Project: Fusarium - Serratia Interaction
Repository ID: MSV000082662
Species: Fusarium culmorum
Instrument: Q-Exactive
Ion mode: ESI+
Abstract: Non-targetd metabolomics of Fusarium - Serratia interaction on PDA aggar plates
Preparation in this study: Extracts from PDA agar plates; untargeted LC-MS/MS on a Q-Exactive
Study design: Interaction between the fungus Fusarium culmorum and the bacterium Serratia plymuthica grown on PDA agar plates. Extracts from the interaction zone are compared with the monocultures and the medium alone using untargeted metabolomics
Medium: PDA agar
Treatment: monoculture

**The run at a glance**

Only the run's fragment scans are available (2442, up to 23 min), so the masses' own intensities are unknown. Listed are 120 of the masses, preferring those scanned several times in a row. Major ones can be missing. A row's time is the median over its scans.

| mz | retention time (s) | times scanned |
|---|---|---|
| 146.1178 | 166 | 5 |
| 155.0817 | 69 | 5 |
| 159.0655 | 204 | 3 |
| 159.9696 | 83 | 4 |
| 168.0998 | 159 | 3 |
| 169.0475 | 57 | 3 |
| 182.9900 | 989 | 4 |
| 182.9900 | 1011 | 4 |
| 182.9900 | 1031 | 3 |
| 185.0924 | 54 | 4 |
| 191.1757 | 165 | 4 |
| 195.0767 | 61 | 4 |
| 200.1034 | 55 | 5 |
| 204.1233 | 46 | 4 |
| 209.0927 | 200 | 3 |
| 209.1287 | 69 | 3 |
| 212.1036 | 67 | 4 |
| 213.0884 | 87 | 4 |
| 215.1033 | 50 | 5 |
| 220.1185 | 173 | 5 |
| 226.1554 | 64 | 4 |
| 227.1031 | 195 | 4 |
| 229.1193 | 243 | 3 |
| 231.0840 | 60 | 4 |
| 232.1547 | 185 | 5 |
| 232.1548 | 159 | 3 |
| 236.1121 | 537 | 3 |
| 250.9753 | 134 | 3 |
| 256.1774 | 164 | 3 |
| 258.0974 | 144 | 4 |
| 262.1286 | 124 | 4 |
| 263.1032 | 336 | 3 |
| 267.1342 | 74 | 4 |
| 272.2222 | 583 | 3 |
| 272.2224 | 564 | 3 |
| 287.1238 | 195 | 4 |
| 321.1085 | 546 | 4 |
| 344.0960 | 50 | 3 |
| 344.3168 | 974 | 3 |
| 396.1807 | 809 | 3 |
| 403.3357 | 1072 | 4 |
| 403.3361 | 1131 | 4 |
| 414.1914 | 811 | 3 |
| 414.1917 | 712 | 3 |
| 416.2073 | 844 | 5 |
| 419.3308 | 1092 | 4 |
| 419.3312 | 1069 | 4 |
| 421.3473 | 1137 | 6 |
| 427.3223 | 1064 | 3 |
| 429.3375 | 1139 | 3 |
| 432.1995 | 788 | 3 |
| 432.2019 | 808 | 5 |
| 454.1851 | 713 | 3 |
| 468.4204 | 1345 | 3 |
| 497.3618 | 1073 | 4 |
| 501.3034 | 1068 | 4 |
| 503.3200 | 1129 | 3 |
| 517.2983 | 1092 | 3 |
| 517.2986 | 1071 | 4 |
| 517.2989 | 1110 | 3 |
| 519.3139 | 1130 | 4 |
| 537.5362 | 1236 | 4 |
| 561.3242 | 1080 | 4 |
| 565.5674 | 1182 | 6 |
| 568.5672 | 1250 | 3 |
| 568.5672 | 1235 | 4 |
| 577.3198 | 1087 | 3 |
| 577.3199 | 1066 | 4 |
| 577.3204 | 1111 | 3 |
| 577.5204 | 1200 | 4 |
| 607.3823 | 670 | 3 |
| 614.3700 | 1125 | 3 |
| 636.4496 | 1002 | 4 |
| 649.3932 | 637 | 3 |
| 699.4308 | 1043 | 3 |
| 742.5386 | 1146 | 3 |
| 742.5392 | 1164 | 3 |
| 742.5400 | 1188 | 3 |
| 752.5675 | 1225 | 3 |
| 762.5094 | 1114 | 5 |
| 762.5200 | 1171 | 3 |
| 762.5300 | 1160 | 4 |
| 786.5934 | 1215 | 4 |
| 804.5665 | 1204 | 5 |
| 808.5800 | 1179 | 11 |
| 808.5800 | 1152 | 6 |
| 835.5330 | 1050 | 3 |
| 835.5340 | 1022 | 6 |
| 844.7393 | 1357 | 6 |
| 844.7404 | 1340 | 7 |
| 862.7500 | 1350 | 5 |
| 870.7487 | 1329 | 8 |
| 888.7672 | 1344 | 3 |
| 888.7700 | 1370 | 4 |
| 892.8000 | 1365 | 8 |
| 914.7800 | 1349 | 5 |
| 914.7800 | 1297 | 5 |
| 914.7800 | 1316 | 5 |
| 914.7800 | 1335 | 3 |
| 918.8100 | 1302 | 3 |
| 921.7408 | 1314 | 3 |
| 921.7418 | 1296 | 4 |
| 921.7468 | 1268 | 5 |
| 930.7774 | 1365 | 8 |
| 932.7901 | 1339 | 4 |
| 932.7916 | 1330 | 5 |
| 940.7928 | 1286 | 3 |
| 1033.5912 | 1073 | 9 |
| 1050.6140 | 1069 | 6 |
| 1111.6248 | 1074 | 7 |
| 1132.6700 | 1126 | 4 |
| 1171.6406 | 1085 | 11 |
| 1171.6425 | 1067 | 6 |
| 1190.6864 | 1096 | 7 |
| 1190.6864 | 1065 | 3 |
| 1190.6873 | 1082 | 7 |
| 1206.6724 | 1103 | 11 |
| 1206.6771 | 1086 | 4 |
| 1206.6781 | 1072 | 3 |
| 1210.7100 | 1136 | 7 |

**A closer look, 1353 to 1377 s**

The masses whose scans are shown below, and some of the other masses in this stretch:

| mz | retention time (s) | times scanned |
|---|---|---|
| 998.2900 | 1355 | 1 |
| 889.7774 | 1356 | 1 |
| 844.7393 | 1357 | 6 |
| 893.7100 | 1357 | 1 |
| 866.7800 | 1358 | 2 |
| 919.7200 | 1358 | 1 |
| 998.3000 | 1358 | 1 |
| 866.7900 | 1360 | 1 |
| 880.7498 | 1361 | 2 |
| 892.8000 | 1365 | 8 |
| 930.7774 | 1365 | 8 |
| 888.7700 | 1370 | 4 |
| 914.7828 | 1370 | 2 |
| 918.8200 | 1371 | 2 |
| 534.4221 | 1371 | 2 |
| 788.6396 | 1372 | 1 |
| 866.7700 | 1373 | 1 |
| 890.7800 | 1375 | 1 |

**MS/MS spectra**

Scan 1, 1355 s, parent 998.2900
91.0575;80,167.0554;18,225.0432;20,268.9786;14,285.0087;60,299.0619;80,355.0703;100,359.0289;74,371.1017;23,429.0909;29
Likely siloxane background ion. Estimated probability 0.95.

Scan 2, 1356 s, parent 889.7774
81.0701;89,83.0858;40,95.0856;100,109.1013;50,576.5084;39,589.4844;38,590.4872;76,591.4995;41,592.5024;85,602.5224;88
Low-mass fragments fit 109.1013 C8H13+, 95.0856 C7H11+, 83.0858 C6H11+, 81.0701 C6H9+.

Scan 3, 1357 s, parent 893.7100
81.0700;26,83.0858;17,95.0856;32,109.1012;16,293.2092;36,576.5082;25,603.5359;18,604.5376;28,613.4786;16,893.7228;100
Low-mass fragments fit 109.1012 C8H13+, 95.0856 C7H11+, 83.0858 C6H11+, 81.0700 C6H9+.

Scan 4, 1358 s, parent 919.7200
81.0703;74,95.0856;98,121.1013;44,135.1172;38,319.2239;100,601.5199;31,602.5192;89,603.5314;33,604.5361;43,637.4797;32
Tentative composition C57H100KO6+. Estimated probability 0.89. Class: Glycerolipids. Another ion of the same compound would help confirm this.
Peak formulas, by exact mass: 637.4797: C36H70KO6+; 604.5361: C41H73K+•; 602.5192: C41H71K+•; 601.5199: C39H69O4+; 135.1172: C10H15+; 121.1013: C9H13+; 95.0856: C7H11+; 81.0703: C6H9+

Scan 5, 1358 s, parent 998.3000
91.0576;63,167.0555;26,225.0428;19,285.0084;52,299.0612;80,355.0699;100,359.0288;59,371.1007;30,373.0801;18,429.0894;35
Likely siloxane background ion. Estimated probability 0.95.

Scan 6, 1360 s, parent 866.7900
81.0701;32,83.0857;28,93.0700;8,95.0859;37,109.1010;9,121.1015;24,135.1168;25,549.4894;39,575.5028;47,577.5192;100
Low-mass fragments fit 135.1168 C10H15+, 121.1015 C9H13+, 109.1010 C8H13+, 95.0859 C7H11+, 93.0700 C7H9+, 83.0857 C6H11+, 81.0701 C6H9+.

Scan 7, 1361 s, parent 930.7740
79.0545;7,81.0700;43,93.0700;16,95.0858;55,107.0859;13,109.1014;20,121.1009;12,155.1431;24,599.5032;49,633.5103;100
Tentative composition C57H104NO8+.
Peak formulas, by exact mass: 633.5103: C39H69O6+; 599.5032: C39H67O4+; 155.1431: C10H19O+; 121.1009: C9H13+; 109.1014: C8H13+; 107.0859: C8H11+; 95.0858: C7H11+; 93.0700: C7H9+; 81.0700: C6H9+; 79.0545: C6H7+

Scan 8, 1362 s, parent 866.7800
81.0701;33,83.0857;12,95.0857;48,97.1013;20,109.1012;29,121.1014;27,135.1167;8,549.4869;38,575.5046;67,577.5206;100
Tentative composition C53H104NO7+.
Peak formulas, by exact mass: 577.5206: C37H69O4+; 549.4869: C35H65O4+; 135.1167: C10H15+; 121.1014: C9H13+; 109.1012: C8H13+; 97.1013: C7H13+; 95.0857: C7H11+; 83.0857: C6H11+; 81.0701: C6H9+

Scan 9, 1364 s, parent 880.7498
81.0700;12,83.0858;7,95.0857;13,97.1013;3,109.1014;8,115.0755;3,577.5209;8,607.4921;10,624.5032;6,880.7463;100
Tentative composition C55H100NaO6+.

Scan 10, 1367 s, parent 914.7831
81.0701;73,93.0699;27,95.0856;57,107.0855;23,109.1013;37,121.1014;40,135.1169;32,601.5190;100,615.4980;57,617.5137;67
Tentative composition C57H104NO7+.
Peak formulas, by exact mass: 617.5137: C39H69O5+; 615.4980: C39H67O5+; 601.5190: C39H69O4+; 135.1169: C10H15+; 121.1014: C9H13+; 109.1013: C8H13+; 107.0855: C8H11+; 95.0856: C7H11+; 93.0699: C7H9+; 81.0701: C6H9+

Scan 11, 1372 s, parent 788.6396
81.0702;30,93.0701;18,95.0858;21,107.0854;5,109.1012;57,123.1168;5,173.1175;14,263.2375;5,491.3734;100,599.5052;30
Ion C48H86NO7+, likely [M+NH4]+ of C48H82O7; structure open. Estimated probability 0.97.
Peak formulas, by exact mass: 599.5052: C39H67O4+ (C9H19NO3 lost); 491.3734: C30H51O5+; 263.2375: C18H31O+; 173.1175: C9H17O3+; 123.1168: C9H15+; 109.1012: C8H13+; 107.0854: C8H11+; 95.0858: C7H11+; 93.0701: C7H9+; 81.0702: C6H9+

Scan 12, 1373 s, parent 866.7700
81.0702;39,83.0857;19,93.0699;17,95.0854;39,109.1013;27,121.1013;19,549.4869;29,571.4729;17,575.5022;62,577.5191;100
Tentative composition C53H102NO7+.

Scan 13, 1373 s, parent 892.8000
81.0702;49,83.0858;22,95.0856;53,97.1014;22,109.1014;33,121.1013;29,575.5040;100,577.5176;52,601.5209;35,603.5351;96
Tentative composition C55H106NO7+.
Peak formulas, by exact mass: 603.5351: C39H71O4+; 577.5176: C37H69O4+; 575.5040: C37H67O4+; 121.1013: C9H13+; 109.1014: C8H13+; 97.1014: C7H13+; 95.0856: C7H11+; 83.0858: C6H11+; 81.0702: C6H9+

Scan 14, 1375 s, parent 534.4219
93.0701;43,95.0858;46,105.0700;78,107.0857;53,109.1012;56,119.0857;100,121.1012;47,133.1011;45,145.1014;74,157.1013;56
Low-mass fragments fit 157.1013 C12H13+, 145.1014 C11H13+, 133.1011 C10H13+, 121.1012 C9H13+, 119.0857 C9H11+, 109.1012 C8H13+, 107.0857 C8H11+, 105.0700 C8H9+, 95.0858 C7H11+, 93.0701 C7H9+.

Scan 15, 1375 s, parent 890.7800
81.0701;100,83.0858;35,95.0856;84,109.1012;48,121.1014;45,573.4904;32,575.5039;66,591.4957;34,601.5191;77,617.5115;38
Tentative composition C55H104NO7+.
Peak formulas, by exact mass: 617.5115: C39H69O5+; 601.5191: C39H69O4+; 575.5039: C37H67O4+; 573.4904: C37H65O4+; 121.1014: C9H13+; 109.1012: C8H13+; 95.0856: C7H11+; 83.0858: C6H11+; 81.0701: C6H9+

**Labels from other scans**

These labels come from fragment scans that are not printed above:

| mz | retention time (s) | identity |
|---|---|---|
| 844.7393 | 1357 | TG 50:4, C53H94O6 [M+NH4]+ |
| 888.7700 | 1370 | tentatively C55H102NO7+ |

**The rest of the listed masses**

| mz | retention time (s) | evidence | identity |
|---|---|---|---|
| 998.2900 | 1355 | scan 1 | probably a siloxane background ion |
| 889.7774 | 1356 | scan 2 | unassigned |
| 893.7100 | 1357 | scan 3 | unassigned |
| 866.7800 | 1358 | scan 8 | tentatively C53H104NO7+ |
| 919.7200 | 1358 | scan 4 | tentatively C57H100KO6+ |
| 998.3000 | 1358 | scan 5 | probably a siloxane background ion |
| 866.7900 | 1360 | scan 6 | unassigned |
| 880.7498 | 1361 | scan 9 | perhaps an isotope peak of C55H100NaO6+ |
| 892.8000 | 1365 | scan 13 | tentatively C55H106NO7+ |
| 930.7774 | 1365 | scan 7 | tentatively C57H104NO8+ |
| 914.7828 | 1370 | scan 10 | tentatively C57H104NO7+ |
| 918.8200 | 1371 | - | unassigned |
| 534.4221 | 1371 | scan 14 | unassigned |
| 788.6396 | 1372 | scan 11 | probably C48H82O7 [M+NH4]+ |
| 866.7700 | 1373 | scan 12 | perhaps an isotope peak of C53H102NO7+ |
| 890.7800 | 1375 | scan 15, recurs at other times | tentatively C55H104NO7+ (perhaps background, or a peak's tail) |